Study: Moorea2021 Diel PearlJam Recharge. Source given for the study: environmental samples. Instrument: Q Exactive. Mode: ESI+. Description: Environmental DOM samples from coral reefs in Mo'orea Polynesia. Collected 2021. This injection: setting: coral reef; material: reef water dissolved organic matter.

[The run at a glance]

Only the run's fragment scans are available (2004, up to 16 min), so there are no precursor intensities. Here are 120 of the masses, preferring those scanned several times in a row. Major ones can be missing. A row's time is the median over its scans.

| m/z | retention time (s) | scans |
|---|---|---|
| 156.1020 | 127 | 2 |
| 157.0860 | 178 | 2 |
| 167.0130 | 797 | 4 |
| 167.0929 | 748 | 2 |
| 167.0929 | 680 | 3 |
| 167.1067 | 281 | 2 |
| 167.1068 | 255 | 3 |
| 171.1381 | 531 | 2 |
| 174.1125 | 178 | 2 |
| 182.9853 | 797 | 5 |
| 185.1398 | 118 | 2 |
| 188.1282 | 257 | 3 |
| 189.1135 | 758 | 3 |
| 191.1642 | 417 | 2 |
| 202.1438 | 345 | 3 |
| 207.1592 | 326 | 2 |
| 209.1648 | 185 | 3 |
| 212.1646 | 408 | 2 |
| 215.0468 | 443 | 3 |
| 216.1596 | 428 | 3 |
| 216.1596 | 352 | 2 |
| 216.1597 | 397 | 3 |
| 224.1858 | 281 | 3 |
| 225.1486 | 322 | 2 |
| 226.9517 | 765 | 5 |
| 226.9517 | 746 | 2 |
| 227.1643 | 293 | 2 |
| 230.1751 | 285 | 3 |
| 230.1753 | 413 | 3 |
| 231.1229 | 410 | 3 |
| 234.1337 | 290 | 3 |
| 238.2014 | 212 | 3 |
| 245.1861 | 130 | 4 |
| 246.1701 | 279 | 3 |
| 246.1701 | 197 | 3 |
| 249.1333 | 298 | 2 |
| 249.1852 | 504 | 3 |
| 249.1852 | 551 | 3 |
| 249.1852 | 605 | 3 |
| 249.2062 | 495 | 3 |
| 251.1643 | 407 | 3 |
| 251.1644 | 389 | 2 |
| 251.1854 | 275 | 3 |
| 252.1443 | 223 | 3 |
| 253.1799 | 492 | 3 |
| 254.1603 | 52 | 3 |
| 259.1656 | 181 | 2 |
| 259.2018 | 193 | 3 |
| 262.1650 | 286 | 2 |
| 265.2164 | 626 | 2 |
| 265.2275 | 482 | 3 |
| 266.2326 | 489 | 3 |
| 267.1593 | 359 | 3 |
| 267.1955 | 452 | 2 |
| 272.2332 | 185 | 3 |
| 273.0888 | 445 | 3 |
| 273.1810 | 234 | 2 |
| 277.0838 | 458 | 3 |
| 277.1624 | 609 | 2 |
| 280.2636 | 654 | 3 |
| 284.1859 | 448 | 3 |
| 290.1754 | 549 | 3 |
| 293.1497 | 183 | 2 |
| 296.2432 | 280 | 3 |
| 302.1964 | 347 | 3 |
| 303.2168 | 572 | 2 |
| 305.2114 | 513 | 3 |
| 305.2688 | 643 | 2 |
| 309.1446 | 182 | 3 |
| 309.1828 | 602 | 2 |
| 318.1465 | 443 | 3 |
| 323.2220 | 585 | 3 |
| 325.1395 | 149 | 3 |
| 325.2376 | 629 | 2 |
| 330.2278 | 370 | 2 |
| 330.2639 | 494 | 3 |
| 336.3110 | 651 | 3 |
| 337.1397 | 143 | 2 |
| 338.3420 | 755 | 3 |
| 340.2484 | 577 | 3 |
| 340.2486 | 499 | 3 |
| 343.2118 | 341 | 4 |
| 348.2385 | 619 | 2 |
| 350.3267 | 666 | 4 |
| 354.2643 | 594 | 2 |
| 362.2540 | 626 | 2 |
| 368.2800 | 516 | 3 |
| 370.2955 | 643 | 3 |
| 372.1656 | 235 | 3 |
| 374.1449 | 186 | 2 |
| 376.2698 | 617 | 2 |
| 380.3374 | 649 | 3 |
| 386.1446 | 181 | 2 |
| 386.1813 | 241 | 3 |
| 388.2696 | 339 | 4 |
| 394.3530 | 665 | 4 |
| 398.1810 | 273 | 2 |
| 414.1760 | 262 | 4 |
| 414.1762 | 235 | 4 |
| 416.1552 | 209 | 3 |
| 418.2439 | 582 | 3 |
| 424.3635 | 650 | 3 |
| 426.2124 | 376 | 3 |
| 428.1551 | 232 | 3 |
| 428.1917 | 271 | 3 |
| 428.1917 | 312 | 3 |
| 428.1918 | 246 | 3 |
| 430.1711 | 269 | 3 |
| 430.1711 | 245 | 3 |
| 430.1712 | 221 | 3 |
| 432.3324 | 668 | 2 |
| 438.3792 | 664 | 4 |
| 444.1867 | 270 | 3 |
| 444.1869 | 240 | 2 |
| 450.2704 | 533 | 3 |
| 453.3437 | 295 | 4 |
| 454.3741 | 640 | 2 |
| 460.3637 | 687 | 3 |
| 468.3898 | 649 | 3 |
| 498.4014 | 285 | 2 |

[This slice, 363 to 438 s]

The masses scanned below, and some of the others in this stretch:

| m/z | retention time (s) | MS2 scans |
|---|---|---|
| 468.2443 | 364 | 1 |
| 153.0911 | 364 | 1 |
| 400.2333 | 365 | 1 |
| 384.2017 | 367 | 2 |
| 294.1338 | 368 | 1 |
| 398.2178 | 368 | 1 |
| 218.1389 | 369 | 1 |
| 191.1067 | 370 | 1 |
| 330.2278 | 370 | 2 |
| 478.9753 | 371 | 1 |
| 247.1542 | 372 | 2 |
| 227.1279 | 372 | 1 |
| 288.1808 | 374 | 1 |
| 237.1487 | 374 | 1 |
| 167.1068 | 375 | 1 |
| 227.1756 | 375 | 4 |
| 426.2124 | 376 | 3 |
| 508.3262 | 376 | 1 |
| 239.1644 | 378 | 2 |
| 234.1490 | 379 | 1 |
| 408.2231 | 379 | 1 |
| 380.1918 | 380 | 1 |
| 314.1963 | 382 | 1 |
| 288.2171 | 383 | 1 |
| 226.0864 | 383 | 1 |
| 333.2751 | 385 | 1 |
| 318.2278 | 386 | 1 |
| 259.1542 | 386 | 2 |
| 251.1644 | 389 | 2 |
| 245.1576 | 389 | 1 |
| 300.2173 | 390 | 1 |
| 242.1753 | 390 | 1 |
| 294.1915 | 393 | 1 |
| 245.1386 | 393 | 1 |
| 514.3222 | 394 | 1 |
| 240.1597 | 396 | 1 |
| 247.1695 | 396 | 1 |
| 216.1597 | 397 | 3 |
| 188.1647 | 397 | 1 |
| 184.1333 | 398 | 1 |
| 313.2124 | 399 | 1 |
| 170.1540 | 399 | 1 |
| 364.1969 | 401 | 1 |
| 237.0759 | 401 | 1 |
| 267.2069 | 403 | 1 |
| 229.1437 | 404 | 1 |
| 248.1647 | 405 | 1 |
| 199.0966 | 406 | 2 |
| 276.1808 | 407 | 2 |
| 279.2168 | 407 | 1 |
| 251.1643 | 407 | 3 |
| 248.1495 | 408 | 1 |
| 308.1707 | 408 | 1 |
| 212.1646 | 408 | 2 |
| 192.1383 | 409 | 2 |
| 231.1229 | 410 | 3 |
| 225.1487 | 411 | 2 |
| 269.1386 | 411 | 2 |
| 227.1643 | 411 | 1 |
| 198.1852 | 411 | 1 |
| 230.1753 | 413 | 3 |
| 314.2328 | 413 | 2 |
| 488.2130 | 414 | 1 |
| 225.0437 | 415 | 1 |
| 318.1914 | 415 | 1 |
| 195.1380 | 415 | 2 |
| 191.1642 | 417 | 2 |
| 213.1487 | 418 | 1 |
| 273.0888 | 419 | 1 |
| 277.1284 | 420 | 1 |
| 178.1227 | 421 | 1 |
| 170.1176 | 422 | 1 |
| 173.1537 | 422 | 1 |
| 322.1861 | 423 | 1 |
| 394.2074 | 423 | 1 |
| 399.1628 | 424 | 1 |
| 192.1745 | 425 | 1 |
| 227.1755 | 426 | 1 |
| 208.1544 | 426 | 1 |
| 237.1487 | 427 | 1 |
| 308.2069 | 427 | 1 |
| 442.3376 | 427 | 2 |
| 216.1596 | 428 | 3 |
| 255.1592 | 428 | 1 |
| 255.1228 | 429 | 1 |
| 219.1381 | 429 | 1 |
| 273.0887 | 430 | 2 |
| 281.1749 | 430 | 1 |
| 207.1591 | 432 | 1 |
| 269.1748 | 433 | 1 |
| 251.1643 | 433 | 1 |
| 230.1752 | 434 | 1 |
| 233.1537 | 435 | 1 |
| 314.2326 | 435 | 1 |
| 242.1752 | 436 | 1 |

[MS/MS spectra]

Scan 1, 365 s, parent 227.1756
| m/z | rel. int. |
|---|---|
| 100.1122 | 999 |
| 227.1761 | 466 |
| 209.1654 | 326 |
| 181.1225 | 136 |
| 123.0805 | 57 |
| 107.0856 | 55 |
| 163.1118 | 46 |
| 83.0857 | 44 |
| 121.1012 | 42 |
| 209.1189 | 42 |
Ion formula C12H23N2O2+; adduct and structure open. (p = 1.00).
Peak assignments:
- 227.1761 = precursor
- 209.1654 = C12H21N2O+ (H2O lost)
- 181.1225 = C11H17O2+ (CH6N2 lost)
- 163.1118 = C11H15O+
- 123.0805 = C8H11O+ (C4H12N2O lost)
- 121.1012 = C9H13+ (C3H10N2O2 lost)
- 107.0856 = C8H11+ (C4H12N2O2 lost)
- 100.1122 = C6H14N+ (C6H9NO2 lost)
- 83.0857 = C6H11+ (C6H12N2O2 lost)

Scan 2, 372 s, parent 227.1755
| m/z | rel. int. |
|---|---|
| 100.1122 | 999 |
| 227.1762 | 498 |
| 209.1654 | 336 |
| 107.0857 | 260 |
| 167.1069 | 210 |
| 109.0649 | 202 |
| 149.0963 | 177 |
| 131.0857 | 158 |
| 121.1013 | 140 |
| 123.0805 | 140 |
Ion formula C12H23N2O2+; adduct and structure open. (p = 0.94).
Peak assignments:
- 227.1762 = precursor
- 209.1654 = C12H21N2O+ (H2O lost)
- 167.1069 = C10H15O2+ (C2H8N2 lost)
- 149.0963 = C10H13O+
- 131.0857 = C10H11+
- 123.0805 = C8H11O+ (C4H12N2O lost)
- 121.1013 = C9H13+ (C3H10N2O2 lost)
- 109.0649 = C7H9O+ (C5H14N2O lost)
- 107.0857 = C8H11+ (C4H12N2O2 lost)
- 100.1122 = C6H14N+ (C6H9NO2 lost)

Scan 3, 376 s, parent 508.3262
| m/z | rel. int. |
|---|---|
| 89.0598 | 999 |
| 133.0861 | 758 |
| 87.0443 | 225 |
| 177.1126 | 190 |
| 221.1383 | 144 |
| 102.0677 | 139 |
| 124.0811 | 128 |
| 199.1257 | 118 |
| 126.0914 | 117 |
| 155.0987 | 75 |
Best ion formula, uncertain: C28H46NO7+. This scan alone may not settle the call. (p = 0.80).
Peak assignments:
- 126.0914 = C7H12NO+
- 87.0443 = C4H7O2+

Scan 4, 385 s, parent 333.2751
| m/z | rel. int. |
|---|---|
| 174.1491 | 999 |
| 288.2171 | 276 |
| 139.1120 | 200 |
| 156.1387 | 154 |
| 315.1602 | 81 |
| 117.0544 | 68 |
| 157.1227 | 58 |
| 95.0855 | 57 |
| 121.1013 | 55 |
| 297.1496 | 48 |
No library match. Candidate ion formulas, none certain: C17H37N2O4+, score 0.53. If C17H37N2O4+: peaks explained: 288.2171 C15H30NO4+, 174.1491 C9H20NO2+, 157.1227 C9H17O2+, 156.1387 C9H18NO+, 139.1120 C9H15O+, 121.1013 C9H13+, 117.0544 C5H9O3+, 95.0855 C7H11+. Mass differences fit C2H7N to 288.2171.

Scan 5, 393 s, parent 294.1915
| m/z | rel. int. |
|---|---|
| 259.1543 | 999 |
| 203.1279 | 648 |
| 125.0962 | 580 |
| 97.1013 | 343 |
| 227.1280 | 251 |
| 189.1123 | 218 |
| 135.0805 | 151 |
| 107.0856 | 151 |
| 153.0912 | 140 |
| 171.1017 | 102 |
Likely formula C13H24O6 ([M+NH4]+, ion C13H28NO6+). (p = 0.98).
Peak assignments:
- 259.1543 = C13H23O5+ (H2O + NH3 lost)
- 227.1280 = C12H19O4+
- 203.1279 = C10H19O4+ (C3H9NO2 lost)
- 189.1123 = C9H17O4+ (C4H11NO2 lost)
- 153.0912 = C9H13O2+
- 135.0805 = C9H11O+
- 125.0962 = C8H13O+
- 107.0856 = C8H11+
- 97.1013 = C7H13+ (C6H15NO6 lost)
Candidates for C13H24O6 [M+NH4]+, with the chance of each:
- 9-O-(2,3-dihydroxypropyl) 1-O-methyl nonanedioate, COC(=O)CCCCCCCC(=O)OCC(O)CO (in silico) (0.09)
- COC(=O)CCCCCCCC(=O)OC(CO)CO (in silico) (0.03)
- none of these (0.88)

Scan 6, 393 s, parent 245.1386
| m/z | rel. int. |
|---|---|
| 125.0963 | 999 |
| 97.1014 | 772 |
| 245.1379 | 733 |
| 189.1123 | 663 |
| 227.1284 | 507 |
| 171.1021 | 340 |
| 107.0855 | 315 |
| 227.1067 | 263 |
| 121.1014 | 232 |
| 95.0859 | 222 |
Ion formula C12H21O5+; adduct and structure open. (p = 0.99).
Peak assignments:
- 245.1379 = precursor
- 227.1284 = C12H19O4+ (H2O lost)
- 189.1123 = C9H17O4+ (C3H4O lost)
- 171.1021 = C9H15O3+ (C3H6O2 lost)
- 125.0963 = C8H13O+ (C4H8O4 lost)
- 121.1014 = C9H13+ (C3H8O5 lost)
- 107.0855 = C8H11+ (C4H10O5 lost)
- 97.1014 = C7H13+ (C5H8O5 lost)
- 95.0859 = C7H11+ (C5H10O5 lost)

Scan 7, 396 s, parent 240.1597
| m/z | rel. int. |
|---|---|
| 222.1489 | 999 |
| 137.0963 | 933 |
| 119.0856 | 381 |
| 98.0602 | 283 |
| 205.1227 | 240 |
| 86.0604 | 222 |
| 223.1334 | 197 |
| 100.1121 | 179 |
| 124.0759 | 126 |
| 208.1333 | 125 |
Ion formula C13H22NO3+; adduct and structure open. (p = 0.98).
Peak assignments:
- 223.1334 = C13H19O3+ (NH3 lost)
- 222.1489 = C13H20NO2+ (H2O lost)
- 208.1333 = C12H18NO2+ (CH4O lost)
- 205.1227 = C13H17O2+ (H2O + NH3 lost)
- 137.0963 = C9H13O+ (C4H9NO2 lost)
- 124.0759 = C7H10NO+ (C6H12O2 lost)
- 119.0856 = C9H11+ (C4H11NO3 lost)
- 100.1121 = C6H14N+ (C7H8O3 lost)
- 98.0602 = C5H8NO+ (C8H14O2 lost)
- 86.0604 = C4H8NO+ (C9H14O2 lost)

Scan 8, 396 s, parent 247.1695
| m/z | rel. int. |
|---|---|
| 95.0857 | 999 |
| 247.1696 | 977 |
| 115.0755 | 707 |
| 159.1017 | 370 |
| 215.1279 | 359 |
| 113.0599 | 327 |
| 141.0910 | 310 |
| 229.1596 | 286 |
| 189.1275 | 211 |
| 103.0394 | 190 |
Ion formula C16H23O2+; adduct and structure open. (p = 1.00).
Peak assignments:
- 247.1696 = precursor
- 229.1596 = C16H21O+ (H2O lost)
- 189.1275 = C13H17O+ (C3H6O lost)
- 141.0910 = C8H13O2+ (C8H10 lost)
- 115.0755 = C6H11O2+ (C10H12 lost)
- 113.0599 = C6H9O2+ (C10H14 lost)
- 95.0857 = C7H11+ (C9H12O2 lost)

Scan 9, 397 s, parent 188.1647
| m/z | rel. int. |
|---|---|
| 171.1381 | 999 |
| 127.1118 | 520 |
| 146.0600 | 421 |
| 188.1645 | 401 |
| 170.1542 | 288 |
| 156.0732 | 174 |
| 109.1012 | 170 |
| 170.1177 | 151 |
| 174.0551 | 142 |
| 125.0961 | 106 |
[M+H]+ of C10H21NO2; best candidate, uncertain: NAE 8:0, CCCCCCCC(=O)NCCO. (p = 0.52).
Peak assignments:
- 188.1645 = precursor
- 171.1381 = C10H19O2+ (NH3 lost)
- 170.1542 = C10H20NO+ (H2O lost)
- 127.1118 = C8H15O+ (C2H7NO lost)
- 125.0961 = C8H13O+
- 109.1012 = C8H13+
Candidates for C10H21NO2 [M+H]+, with the chance of each:
- NAE 8:0, CCCCCCCC(=O)NCCO (0.52)
- 2-aminoethyl octanoate, CCCCCCCC(=O)OCCN (in silico) (0.03)
- none of these (0.45)

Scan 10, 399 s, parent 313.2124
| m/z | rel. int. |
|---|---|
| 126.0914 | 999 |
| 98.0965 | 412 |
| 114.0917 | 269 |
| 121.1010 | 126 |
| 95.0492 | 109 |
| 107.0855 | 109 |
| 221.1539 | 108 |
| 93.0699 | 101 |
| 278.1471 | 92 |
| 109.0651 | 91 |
Likely formula C16H28N2O4 ([M+H]+, ion C16H29N2O4+). (p = 0.81).
Peak assignments:
- 221.1539 = C14H21O2+ (C2H8N2O2 lost)
- 126.0914 = C7H12NO+ (C9H17NO3 lost)
- 121.1010 = C9H13+ (C7H16N2O4 lost)
- 114.0917 = C6H12NO+ (C10H17NO3 lost)
- 109.0651 = C7H9O+
- 107.0855 = C8H11+
- 98.0965 = C6H12N+
- 95.0492 = C6H7O+
- 93.0699 = C7H9+

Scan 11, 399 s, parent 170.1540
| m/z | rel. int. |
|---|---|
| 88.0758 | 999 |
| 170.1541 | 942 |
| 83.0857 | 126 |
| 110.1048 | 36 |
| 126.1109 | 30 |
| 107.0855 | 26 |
Ion formula C10H20NO+; adduct and structure open. (p = 1.00).
Peak assignments:
- 170.1541 = precursor
- 88.0758 = C4H10NO+ (C6H10 lost)
- 83.0857 = C6H11+ (C4H9NO lost)

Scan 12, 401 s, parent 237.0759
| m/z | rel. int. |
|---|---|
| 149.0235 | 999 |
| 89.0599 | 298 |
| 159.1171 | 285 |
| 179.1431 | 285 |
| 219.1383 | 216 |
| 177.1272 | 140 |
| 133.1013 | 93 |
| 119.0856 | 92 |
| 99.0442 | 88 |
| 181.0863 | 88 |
Ion formula C12H13O5+; adduct and structure open. (p = 0.91).
Peak assignments:
- 181.0863 = C10H13O3+ (C2O2 lost)
- 149.0235 = C8H5O3+ (C4H8O2 lost)
- 119.0856 = C9H11+ (C3H2O5 lost)
- 99.0442 = C5H7O2+ (C7H6O3 lost)
- 89.0599 = C4H9O2+ (C8H4O3 lost)
Candidates for C12H12O5 [M+H]+, with the chance of each:
- 2-(2-ethenoxyethoxycarbonyl)benzoic acid, C=COCCOC(=O)c1ccccc1C(=O)O (0.09)
- O=C1OCCOCCOC(=O)c2ccccc21 (0.04)
- none of these (0.87)

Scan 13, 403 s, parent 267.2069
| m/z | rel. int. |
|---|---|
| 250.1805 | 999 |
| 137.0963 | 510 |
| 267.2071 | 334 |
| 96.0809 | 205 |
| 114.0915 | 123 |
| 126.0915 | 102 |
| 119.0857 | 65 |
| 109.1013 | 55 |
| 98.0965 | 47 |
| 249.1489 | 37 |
Ion formula C15H27N2O2+; adduct and structure open. (p = 0.99).
Peak assignments:
- 267.2071 = precursor
- 250.1805 = C15H24NO2+ (NH3 lost)
- 137.0963 = C9H13O+ (C6H14N2O lost)
- 126.0915 = C7H12NO+ (C8H15NO lost)
- 119.0857 = C9H11+ (C6H16N2O2 lost)
- 114.0915 = C6H12NO+ (C9H15NO lost)
- 109.1013 = C8H13+ (C7H14N2O2 lost)
- 98.0965 = C6H12N+ (C9H15NO2 lost)
- 96.0809 = C6H10N+ (C9H17NO2 lost)

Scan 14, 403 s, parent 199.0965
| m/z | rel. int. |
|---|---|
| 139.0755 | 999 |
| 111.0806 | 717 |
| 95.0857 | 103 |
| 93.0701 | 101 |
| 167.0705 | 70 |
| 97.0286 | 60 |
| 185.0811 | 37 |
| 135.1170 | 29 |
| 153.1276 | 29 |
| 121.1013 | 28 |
Likely formula C10H14O4 ([M+H]+, ion C10H15O4+). (p = 0.77).
Peak assignments:
- 167.0705 = C9H11O3+ (CH4O lost)
- 139.0755 = C8H11O2+ (C2H4O2 lost)
- 111.0806 = C7H11O+ (C3H4O3 lost)
- 97.0286 = C5H5O2+ (C5H10O2 lost)
- 95.0857 = C7H11+ (C3H4O4 lost)
- 93.0701 = C7H9+ (C3H6O4 lost)

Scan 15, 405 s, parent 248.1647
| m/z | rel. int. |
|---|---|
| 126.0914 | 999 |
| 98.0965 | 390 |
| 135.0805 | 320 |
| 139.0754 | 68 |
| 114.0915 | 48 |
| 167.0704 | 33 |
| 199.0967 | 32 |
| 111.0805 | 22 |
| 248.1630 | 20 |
Ion formula C15H22NO2+; adduct and structure open. (p = 0.99).
Peak assignments:
- 248.1630 = precursor
- 139.0754 = C8H11O2+ (C7H11N lost)
- 135.0805 = C9H11O+ (C6H11NO lost)
- 126.0914 = C7H12NO+ (C8H10O lost)
- 114.0915 = C6H12NO+ (C9H10O lost)
- 98.0965 = C6H12N+ (C9H10O2 lost)

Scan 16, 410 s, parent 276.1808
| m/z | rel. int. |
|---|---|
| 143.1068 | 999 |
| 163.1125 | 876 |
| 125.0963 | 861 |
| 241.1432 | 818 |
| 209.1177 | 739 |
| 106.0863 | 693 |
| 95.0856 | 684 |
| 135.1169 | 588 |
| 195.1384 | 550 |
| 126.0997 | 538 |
Best ion formula, uncertain: C13H26NO5+. (p = 0.81).
Peak assignments:
- 241.1432 = C13H21O4+ (H2O + NH3 lost)
- 209.1177 = C12H17O3+
- 195.1384 = C12H19O2+
- 163.1125 = C11H15O+
- 143.1068 = C8H15O2+ (C5H11NO3 lost)
- 135.1169 = C10H15+
- 125.0963 = C8H13O+ (C5H13NO4 lost)
- 106.0863 = C4H12NO2+ (C9H14O3 lost)
- 95.0856 = C7H11+ (C6H15NO5 lost)

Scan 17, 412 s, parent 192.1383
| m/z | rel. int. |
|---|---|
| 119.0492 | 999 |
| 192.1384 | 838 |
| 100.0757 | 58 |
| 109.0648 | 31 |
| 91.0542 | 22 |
Ion formula C12H18NO+; adduct and structure open. (p = 1.00). Class: Benzene and substituted derivatives.
Peak assignments:
- 192.1384 = precursor
- 119.0492 = C8H7O+ (C4H11N lost)
- 100.0757 = C5H10NO+ (C7H8 lost)

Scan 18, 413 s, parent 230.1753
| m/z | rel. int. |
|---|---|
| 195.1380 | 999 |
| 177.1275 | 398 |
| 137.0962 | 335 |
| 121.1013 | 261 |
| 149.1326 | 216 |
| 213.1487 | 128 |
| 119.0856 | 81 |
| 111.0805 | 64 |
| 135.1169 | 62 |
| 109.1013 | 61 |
Likely formula C12H20O3 ([M+NH4]+, ion C12H24NO3+). (p = 0.97). Class: Lactones.
Peak assignments:
- 213.1487 = C12H21O3+ (NH3 lost)
- 195.1380 = C12H19O2+ (H2O + NH3 lost)
- 177.1275 = C12H17O+ (2 H2O + NH3 lost)
- 149.1326 = C11H17+
- 137.0962 = C9H13O+
- 135.1169 = C10H15+
- 121.1013 = C9H13+
- 119.0856 = C9H11+
- 111.0805 = C7H11O+ (C5H13NO2 lost)
- 109.1013 = C8H13+ (C4H11NO3 lost)

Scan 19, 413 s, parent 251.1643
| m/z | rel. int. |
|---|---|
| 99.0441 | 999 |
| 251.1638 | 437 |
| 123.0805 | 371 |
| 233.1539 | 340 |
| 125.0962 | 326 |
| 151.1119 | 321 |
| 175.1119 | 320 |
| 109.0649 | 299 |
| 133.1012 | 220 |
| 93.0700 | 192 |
Ion formula C15H23O3+; adduct and structure open. (p = 1.00).
Peak assignments:
- 251.1638 = precursor
- 233.1539 = C15H21O2+ (H2O lost)
- 175.1119 = C12H15O+ (C3H8O2 lost)
- 151.1119 = C10H15O+ (C5H8O2 lost)
- 133.1012 = C10H13+ (C5H10O3 lost)
- 125.0962 = C8H13O+ (C7H10O2 lost)
- 123.0805 = C8H11O+ (C7H12O2 lost)
- 109.0649 = C7H9O+ (C8H14O2 lost)
- 99.0441 = C5H7O2+ (C10H16O lost)
- 93.0700 = C7H9+ (C8H14O3 lost)

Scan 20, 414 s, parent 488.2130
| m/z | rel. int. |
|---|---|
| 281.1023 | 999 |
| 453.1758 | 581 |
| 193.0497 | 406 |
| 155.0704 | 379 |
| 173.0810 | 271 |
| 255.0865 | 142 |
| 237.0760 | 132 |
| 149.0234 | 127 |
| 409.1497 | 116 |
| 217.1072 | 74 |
Likely formula C22H30O11 ([M+NH4]+, ion C22H34NO11+). (p = 0.75).
Peak assignments:
- 453.1758 = C22H29O10+ (H2O + NH3 lost)
- 409.1497 = C20H25O9+
- 281.1023 = C14H17O6+
- 255.0865 = C12H15O6+
- 237.0760 = C12H13O5+
- 217.1072 = C10H17O5+
- 193.0497 = C10H9O4+
- 173.0810 = C8H13O4+
- 155.0704 = C8H11O3+
- 149.0234 = C8H5O3+

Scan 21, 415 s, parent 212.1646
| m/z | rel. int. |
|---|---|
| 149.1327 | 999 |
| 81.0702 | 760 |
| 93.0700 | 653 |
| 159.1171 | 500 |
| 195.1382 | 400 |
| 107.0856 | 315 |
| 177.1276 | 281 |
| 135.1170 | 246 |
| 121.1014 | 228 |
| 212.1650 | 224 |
Ion formula C12H22NO2+; adduct and structure open. (p = 1.00).
Peak assignments:
- 212.1650 = precursor
- 195.1382 = C12H19O2+ (NH3 lost)
- 177.1276 = C12H17O+ (H2O + NH3 lost)
- 159.1171 = C12H15+ (2 H2O + NH3 lost)
- 149.1327 = C11H17+ (CH5NO2 lost)
- 135.1170 = C10H15+ (C2H7NO2 lost)
- 121.1014 = C9H13+ (C3H9NO2 lost)
- 107.0856 = C8H11+ (C4H11NO2 lost)
- 93.0700 = C7H9+ (C5H13NO2 lost)
- 81.0702 = C6H9+ (C6H13NO2 lost)

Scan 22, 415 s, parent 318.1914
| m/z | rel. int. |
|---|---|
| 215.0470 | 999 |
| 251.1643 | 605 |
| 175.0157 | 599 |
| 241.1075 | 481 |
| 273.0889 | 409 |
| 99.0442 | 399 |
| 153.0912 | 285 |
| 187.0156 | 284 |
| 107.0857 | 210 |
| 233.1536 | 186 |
Best ion formula, uncertain: C15H28NO6+. Another ion of the same compound would help confirm this.

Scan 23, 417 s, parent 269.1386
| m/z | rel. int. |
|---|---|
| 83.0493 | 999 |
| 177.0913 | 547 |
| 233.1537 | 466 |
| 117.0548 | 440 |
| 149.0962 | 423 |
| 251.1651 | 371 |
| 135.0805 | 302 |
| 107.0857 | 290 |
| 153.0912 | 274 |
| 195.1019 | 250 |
Ion formula C14H21O5+; adduct and structure open. (p = 0.98).
Peak assignments:
- 195.1019 = C11H15O3+ (C3H6O2 lost)
- 177.0913 = C11H13O2+ (C3H8O3 lost)
- 153.0912 = C9H13O2+ (C5H8O3 lost)
- 149.0962 = C10H13O+ (C4H8O4 lost)
- 135.0805 = C9H11O+ (C5H10O4 lost)
- 117.0548 = C5H9O3+ (C9H12O2 lost)
- 107.0857 = C8H11+ (C6H10O5 lost)
- 83.0493 = C5H7O+ (C9H14O4 lost)

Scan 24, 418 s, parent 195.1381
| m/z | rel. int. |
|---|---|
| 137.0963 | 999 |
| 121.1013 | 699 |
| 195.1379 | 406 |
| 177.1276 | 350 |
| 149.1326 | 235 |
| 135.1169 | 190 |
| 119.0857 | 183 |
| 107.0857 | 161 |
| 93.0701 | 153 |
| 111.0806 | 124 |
Appears at about the same time as scan 18, and the two masses fit one molecule, C12H20O3, as [M+NH4]+ there and [M+H-H2O]+ here. The ion is then C12H19O2+.
Peak assignments:
- 195.1379 = precursor
- 177.1276 = C12H17O+ (H2O lost)
- 149.1326 = C11H17+ (CH2O2 lost)
- 137.0963 = C9H13O+ (C3H6O lost)
- 135.1169 = C10H15+ (C2H4O2 lost)
- 121.1013 = C9H13+ (C3H6O2 lost)
- 119.0857 = C9H11+ (C3H8O2 lost)
- 111.0806 = C7H11O+ (C5H8O lost)
- 107.0857 = C8H11+ (C4H8O2 lost)
- 93.0701 = C7H9+ (C5H10O2 lost)

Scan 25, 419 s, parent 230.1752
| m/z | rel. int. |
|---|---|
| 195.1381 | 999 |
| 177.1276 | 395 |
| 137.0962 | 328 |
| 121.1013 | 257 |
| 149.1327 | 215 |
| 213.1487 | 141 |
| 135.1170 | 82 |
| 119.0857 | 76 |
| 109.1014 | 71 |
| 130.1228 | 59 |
Ion formula C12H24NO3+; adduct and structure open. (p = 1.00). Class: Lactones.
Peak assignments:
- 213.1487 = C12H21O3+ (NH3 lost)
- 195.1381 = C12H19O2+ (H2O + NH3 lost)
- 177.1276 = C12H17O+ (2 H2O + NH3 lost)
- 149.1327 = C11H17+
- 137.0962 = C9H13O+
- 135.1170 = C10H15+
- 121.1013 = C9H13+
- 119.0857 = C9H11+
- 109.1014 = C8H13+ (C4H11NO3 lost)

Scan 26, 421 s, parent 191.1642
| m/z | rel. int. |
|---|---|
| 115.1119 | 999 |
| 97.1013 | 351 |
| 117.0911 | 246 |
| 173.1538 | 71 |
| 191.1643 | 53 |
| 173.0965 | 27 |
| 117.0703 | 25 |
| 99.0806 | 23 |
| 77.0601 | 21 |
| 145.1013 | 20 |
Ion formula C10H23O3+; adduct and structure open. (p = 0.99). Class: Organooxygen compounds.
Peak assignments:
- 191.1643 = precursor
- 173.1538 = C10H21O2+ (H2O lost)
- 117.0911 = C6H13O2+ (C4H10O lost)
- 115.1119 = C7H15O+ (C3H8O2 lost)
- 97.1013 = C7H13+

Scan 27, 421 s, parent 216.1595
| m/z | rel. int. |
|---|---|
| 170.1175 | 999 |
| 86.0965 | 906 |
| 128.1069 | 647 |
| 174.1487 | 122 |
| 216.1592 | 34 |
[M+H]+ of C11H21NO3: Ethyl 3-(N-butylacetamido)propionate, CCCCN(CCC(=O)OCC)C(C)=O. (p = 0.96). Class: Carboxylic acids and derivatives.
Peak assignments:
- 216.1592 = precursor
- 174.1487 = C9H20NO2+ (C2H2O lost)
- 170.1175 = C9H16NO2+ (C2H6O lost)
- 128.1069 = C7H14NO+ (*CN(CCCC)C(C)=O)
- 86.0965 = C5H12N+ (C6H10O3 lost)
Candidates for C11H21NO3 [M+H]+, with the chance of each:
- Ethyl 3-(N-butylacetamido)propionate, CCCCN(CCC(=O)OCC)C(C)=O (0.96)
- none of these (0.04)

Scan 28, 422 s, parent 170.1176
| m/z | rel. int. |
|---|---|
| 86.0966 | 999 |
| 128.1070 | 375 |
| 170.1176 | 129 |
Ion formula C9H16NO2+; adduct and structure open. Possibly formed in the source. (p = 0.99).
Peak assignments:
- 170.1176 = precursor
- 128.1070 = C7H14NO+ (C2H2O lost)
- 86.0966 = C5H12N+ (C4H4O2 lost)

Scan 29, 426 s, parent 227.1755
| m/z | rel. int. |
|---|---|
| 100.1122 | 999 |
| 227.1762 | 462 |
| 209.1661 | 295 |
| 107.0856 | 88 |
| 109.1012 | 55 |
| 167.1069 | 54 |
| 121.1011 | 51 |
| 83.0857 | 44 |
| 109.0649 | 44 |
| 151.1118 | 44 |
Ion formula C12H23N2O2+; adduct and structure open. (p = 1.00).
Peak assignments:
- 227.1762 = precursor
- 167.1069 = C10H15O2+ (C2H8N2 lost)
- 151.1118 = C10H15O+ (C2H8N2O lost)
- 121.1011 = C9H13+ (C3H10N2O2 lost)
- 109.1012 = C8H13+ (C4H10N2O2 lost)
- 109.0649 = C7H9O+ (C5H14N2O lost)
- 107.0856 = C8H11+ (C4H12N2O2 lost)
- 100.1122 = C6H14N+ (C6H9NO2 lost)
- 83.0857 = C6H11+ (C6H12N2O2 lost)

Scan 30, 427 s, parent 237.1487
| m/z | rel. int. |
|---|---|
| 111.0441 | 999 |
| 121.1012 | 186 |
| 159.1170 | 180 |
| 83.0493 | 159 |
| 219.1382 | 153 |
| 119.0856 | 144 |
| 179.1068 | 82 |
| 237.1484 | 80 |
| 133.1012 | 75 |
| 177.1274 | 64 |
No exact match. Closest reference: 7-methylidene-10-oxo-4-propan-2-ylundec-5-enoic acid, C=C(C=CC(CCC(=O)O)C(C)C)CCC(C)=O ([M+H]+ 253.1798), shifted by -16.0313 (-CH4). That gives C14H20O3 ([M+H]+). Treat the relationship as a lead only.
Peak assignments:
- 237.1484 = precursor
- 219.1382 = C14H19O2+ (H2O lost)
- 179.1068 = C11H15O2+ (C3H6O lost)
- 177.1274 = C12H17O+ (C2H4O2 lost)
- 159.1170 = C12H15+ (C2H6O3 lost)
- 133.1012 = C10H13+ (C4H8O3 lost)
- 121.1012 = C9H13+ (C5H8O3 lost)
- 119.0856 = C9H11+ (C5H10O3 lost)
- 111.0441 = C6H7O2+ (C8H14O lost)

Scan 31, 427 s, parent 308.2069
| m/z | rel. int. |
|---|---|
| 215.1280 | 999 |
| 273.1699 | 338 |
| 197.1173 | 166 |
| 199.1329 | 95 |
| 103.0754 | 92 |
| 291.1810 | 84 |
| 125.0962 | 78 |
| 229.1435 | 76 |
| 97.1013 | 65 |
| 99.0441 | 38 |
Likely formula C14H26O6 ([M+NH4]+, ion C14H30NO6+). (p = 1.00). Class: Hydroxy acids and derivatives.
Peak assignments:
- 291.1810 = C14H27O6+ (NH3 lost)
- 273.1699 = C14H25O5+ (H2O + NH3 lost)
- 229.1435 = C12H21O4+
- 215.1280 = C11H19O4+
- 199.1329 = C11H19O3+
- 197.1173 = C11H17O3+
- 125.0962 = C8H13O+
- 103.0754 = C5H11O2+
- 97.1013 = C7H13+
Candidates for C14H26O6 [M+NH4]+, with the chance of each:
- COCCOCCOC(=O)CCCCCCCC(=O)O (in silico) (0.13)
- none of these (0.87)

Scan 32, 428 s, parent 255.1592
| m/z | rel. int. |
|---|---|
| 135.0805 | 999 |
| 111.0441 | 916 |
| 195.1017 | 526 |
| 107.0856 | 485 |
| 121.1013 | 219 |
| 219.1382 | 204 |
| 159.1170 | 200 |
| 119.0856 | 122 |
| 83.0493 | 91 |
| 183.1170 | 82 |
Ion formula C14H23O4+; adduct and structure open. (p = 1.00).
Peak assignments:
- 219.1382 = C14H19O2+ (2 H2O lost)
- 195.1017 = C11H15O3+ (C3H8O lost)
- 183.1170 = C14H15+
- 159.1170 = C12H15+
- 135.0805 = C9H11O+ (C5H12O3 lost)
- 121.1013 = C9H13+ (C5H10O4 lost)
- 119.0856 = C9H11+ (C5H12O4 lost)
- 111.0441 = C6H7O2+ (C8H16O2 lost)
- 107.0856 = C8H11+ (C6H12O4 lost)
- 83.0493 = C5H7O+ (C9H16O3 lost)

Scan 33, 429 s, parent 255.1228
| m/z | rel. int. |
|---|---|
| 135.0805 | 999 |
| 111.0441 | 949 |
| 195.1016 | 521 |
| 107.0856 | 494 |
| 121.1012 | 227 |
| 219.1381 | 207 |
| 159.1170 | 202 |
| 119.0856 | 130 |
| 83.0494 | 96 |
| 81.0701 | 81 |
Likely formula C13H18O5 ([M+H]+, ion C13H19O5+). (p = 0.86).
Peak assignments:
- 195.1016 = C11H15O3+ (C2H4O2 lost)
- 159.1170 = C12H15+ (CH4O5 lost)
- 135.0805 = C9H11O+ (C4H8O4 lost)
- 121.1012 = C9H13+ (C4H6O5 lost)
- 119.0856 = C9H11+ (C4H8O5 lost)
- 111.0441 = C6H7O2+ (C7H12O3 lost)
- 107.0856 = C8H11+ (C5H8O5 lost)
- 83.0494 = C5H7O+ (C8H12O4 lost)
- 81.0701 = C6H9+ (C7H10O5 lost)

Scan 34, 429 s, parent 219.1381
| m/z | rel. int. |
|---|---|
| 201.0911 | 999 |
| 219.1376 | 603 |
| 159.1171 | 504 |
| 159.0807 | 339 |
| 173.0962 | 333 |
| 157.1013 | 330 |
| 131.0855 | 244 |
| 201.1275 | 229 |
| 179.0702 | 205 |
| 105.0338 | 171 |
Comes out with scan 30, and together they fit one molecule, C14H20O3, as [M+H]+ there and [M+H-H2O]+ here. That would make the ion C14H19O2+.
Peak assignments:
- 219.1376 = precursor
- 201.1275 = C14H17O+ (H2O lost)
- 173.0962 = C12H13O+ (C2H6O lost)
- 159.1171 = C12H15+ (C2H4O2 lost)
- 159.0807 = C11H11O+ (C3H8O lost)
- 157.1013 = C12H13+ (C2H6O2 lost)
- 131.0855 = C10H11+ (C4H8O2 lost)
- 105.0338 = C7H5O+ (C7H14O lost)

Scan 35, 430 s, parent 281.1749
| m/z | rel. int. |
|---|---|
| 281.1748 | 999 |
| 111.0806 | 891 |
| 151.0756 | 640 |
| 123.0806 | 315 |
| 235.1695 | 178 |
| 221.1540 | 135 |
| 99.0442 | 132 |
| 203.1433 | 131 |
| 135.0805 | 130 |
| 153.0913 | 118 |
Ion formula C16H25O4+; adduct and structure open. (p = 1.00).
Peak assignments:
- 281.1748 = precursor
- 235.1695 = C15H23O2+ (CH2O2 lost)
- 221.1540 = C14H21O2+ (C2H4O2 lost)
- 203.1433 = C14H19O+ (C2H6O3 lost)
- 153.0913 = C9H13O2+ (C7H12O2 lost)
- 151.0756 = C9H11O2+ (C7H14O2 lost)
- 135.0805 = C9H11O+ (C7H14O3 lost)
- 123.0806 = C8H11O+ (C8H14O3 lost)
- 111.0806 = C7H11O+ (C9H14O3 lost)
- 99.0442 = C5H7O2+ (C11H18O2 lost)

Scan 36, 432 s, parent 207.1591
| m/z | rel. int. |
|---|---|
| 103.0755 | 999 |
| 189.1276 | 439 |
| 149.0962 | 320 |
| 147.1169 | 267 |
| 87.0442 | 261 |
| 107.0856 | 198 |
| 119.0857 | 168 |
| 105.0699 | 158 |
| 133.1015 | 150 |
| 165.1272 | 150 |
Best ion formula, uncertain: C10H23O4+. (p = 0.53).
Peak assignments:
- 119.0857 = C9H11+
- 107.0856 = C8H11+
- 105.0699 = C8H9+
- 103.0755 = C5H11O2+ (C5H12O2 lost)
- 87.0442 = C4H7O2+
Candidates for C10H22O4 [M+H]+, with the chance of each:
- 2-[2-[2-(2-methoxyethoxy)ethoxy]ethoxy]propane, COCCOCCOCCOC(C)C (0.18)
- none of these (0.82)

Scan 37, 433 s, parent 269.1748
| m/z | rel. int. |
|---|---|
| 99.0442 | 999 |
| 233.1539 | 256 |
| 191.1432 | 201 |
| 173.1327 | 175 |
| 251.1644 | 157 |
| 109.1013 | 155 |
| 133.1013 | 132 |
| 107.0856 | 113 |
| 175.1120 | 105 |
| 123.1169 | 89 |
Ion formula C15H25O4+; adduct and structure open. (p = 1.00).
Peak assignments:
- 251.1644 = C15H23O3+ (H2O lost)
- 233.1539 = C15H21O2+ (2 H2O lost)
- 191.1432 = C13H19O+ (C2H6O3 lost)
- 175.1120 = C12H15O+
- 173.1327 = C13H17+
- 133.1013 = C10H13+ (C5H12O4 lost)
- 123.1169 = C9H15+ (C6H10O4 lost)
- 109.1013 = C8H13+ (C7H12O4 lost)
- 107.0856 = C8H11+ (C7H14O4 lost)
- 99.0442 = C5H7O2+ (C10H18O2 lost)

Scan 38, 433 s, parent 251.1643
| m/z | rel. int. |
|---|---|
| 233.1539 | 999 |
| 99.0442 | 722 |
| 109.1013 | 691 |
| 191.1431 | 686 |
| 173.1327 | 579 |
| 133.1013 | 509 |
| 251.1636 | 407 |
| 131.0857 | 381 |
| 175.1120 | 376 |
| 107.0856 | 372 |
Ion formula C15H23O3+; adduct and structure open. (p = 1.00).
Peak assignments:
- 251.1636 = precursor
- 233.1539 = C15H21O2+ (H2O lost)
- 191.1431 = C13H19O+ (C2H4O2 lost)
- 175.1120 = C12H15O+ (C3H8O2 lost)
- 173.1327 = C13H17+ (C2H6O3 lost)
- 133.1013 = C10H13+ (C5H10O3 lost)
- 131.0857 = C10H11+ (C5H12O3 lost)
- 109.1013 = C8H13+ (C7H10O3 lost)
- 107.0856 = C8H11+ (C7H12O3 lost)
- 99.0442 = C5H7O2+ (C10H16O lost)

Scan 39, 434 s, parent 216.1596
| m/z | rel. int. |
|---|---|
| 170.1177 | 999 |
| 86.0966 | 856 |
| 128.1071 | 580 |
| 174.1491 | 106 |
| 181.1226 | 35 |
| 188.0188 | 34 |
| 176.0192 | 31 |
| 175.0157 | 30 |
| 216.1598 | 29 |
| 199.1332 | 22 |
[M+H]+ of C11H21NO3: Ethyl 3-(N-butylacetamido)propionate, CCCCN(CCC(=O)OCC)C(C)=O. (p = 0.96). Class: Carboxylic acids and derivatives.
Peak assignments:
- 216.1598 = precursor
- 174.1491 = C9H20NO2+ (C2H2O lost)
- 170.1177 = C9H16NO2+ (C2H6O lost)
- 128.1071 = C7H14NO+ (*CN(CCCC)C(C)=O)
- 86.0966 = C5H12N+ (C6H10O3 lost)
Candidates for C11H21NO3 [M+H]+, with the chance of each:
- Ethyl 3-(N-butylacetamido)propionate, CCCCN(CCC(=O)OCC)C(C)=O (0.96)
- none of these (0.04)

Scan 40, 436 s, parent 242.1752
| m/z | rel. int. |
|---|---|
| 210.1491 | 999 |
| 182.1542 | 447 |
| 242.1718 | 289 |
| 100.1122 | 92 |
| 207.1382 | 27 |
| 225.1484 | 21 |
Ion formula C13H24NO3+; adduct and structure open. (p = 1.00).
Peak assignments:
- 210.1491 = C12H20NO2+ (CH4O lost)
- 182.1542 = C11H20NO+ (C2H4O2 lost)
- 100.1122 = C6H14N+ (C7H10O3 lost)

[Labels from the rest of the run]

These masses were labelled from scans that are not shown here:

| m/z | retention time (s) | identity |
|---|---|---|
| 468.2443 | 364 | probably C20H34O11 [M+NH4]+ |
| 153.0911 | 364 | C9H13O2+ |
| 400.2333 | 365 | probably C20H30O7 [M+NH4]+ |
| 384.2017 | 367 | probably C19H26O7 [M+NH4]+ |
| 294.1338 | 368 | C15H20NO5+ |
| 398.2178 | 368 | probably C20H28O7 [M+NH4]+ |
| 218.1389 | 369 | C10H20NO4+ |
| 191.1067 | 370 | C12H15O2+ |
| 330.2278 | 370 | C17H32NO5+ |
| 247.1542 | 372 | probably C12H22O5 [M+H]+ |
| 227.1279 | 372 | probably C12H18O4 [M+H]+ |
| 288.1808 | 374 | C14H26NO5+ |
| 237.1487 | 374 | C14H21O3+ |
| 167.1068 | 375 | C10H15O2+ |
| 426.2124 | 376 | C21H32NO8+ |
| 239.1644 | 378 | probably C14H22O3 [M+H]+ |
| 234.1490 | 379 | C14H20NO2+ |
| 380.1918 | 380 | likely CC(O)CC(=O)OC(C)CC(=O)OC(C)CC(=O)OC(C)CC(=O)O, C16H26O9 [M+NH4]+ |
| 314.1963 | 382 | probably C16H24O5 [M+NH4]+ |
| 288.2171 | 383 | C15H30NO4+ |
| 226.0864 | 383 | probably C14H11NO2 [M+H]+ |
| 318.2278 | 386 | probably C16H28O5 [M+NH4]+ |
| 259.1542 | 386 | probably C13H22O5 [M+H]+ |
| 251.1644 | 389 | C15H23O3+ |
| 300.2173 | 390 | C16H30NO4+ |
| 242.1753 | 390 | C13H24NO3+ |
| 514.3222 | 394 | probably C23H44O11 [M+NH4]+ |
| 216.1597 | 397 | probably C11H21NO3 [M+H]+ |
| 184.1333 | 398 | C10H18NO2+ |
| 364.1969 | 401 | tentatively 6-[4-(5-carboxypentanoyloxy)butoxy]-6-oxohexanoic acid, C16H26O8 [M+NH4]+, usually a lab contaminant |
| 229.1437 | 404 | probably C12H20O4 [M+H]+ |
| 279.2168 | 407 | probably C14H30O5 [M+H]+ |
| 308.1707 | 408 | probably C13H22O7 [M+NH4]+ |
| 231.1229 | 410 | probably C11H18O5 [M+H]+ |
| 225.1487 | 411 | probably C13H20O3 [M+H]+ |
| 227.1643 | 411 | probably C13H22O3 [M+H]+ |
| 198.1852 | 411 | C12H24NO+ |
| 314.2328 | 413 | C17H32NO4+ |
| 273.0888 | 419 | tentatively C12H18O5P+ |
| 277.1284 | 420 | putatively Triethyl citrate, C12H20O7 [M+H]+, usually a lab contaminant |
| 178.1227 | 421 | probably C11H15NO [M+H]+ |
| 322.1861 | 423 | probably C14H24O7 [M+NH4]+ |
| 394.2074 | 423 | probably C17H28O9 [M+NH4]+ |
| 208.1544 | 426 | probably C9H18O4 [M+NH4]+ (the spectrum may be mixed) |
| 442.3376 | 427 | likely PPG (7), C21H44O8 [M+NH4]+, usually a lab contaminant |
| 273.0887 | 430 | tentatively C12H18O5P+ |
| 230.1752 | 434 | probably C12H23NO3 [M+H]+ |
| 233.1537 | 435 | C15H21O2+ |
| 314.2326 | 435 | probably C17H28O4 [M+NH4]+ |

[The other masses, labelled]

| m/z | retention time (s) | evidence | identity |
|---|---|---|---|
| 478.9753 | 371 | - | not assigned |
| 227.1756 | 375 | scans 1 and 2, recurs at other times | C12H23N2O2+ (perhaps background, or a peak's tail) |
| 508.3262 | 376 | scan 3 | tentatively C28H46NO7+ |
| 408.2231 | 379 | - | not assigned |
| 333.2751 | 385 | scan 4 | not assigned |
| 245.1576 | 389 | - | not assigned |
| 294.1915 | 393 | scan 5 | probably C13H24O6 [M+NH4]+ |
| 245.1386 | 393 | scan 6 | C12H21O5+ |
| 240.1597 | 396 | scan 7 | C13H22NO3+ |
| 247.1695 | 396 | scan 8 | C16H23O2+ |
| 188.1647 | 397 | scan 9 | tentatively NAE 8:0, C10H21NO2 [M+H]+ |
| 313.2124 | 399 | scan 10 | probably C16H28N2O4 [M+H]+ |
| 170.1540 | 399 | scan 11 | C10H20NO+ |
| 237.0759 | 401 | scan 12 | C12H13O5+ |
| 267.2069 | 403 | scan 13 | C15H27N2O2+ |
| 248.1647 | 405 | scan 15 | C15H22NO2+ |
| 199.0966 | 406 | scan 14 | probably C10H14O4 [M+H]+ |
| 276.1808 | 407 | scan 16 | tentatively C13H26NO5+ |
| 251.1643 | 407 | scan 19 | C15H23O3+ |
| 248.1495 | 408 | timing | probably [M+NH4]+ of the molecule that gives 231.1229 (C11H18O5) |
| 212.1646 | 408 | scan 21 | C12H22NO2+ |
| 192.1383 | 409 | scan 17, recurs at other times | C12H18NO+ (perhaps background, or a peak's tail) |
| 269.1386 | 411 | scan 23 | C14H21O5+ |
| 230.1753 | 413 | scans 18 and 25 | probably C12H20O3 [M+NH4]+ |
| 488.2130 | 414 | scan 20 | probably C22H30O11 [M+NH4]+ |
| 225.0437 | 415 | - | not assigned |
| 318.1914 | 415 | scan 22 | tentatively C15H28NO6+ |
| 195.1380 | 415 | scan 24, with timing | probably [M+H-H2O]+ of the molecule that gives 230.1753 (C12H20O3) |
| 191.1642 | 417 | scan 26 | C10H23O3+ |
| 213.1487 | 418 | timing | probably [M+H]+ of the molecule that gives 230.1753 (C12H20O3) |
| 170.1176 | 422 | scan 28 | C9H16NO2+ |
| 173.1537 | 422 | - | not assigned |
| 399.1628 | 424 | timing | probably [M+Na]+ of the molecule that gives 394.2074 (C17H28O9) |
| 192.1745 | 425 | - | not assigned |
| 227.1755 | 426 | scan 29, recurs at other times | C12H23N2O2+ (perhaps background, or a peak's tail) |
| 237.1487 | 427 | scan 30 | probably C14H20O3 [M+H]+ |
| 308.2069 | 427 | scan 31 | probably C14H26O6 [M+NH4]+ |
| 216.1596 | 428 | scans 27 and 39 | Ethyl 3-(N-butylacetamido)propionate, C11H21NO3 [M+H]+ |
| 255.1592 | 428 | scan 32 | C14H23O4+ |
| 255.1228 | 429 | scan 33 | probably C13H18O5 [M+H]+ |
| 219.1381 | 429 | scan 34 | C14H19O2+ |
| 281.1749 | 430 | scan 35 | C16H25O4+ |
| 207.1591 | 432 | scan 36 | tentatively C10H23O4+ |
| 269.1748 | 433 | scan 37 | C15H25O4+ |
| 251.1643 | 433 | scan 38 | C15H23O3+ |
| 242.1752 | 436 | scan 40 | C13H24NO3+ |

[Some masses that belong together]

- At 410 s, 2 masses probably come from one molecule, C11H18O5: 231.1229 [M+H]+ and 248.1495 [M+NH4]+.
- At 413 s, 3 masses probably come from one molecule, C12H20O3: 230.1753 [M+NH4]+, 213.1487 [M+H]+ and 195.1380 [M+H-H2O]+.
- At 423 s, 2 masses probably come from one molecule, C17H28O9: 394.2074 [M+NH4]+ and 399.1628 [M+Na]+.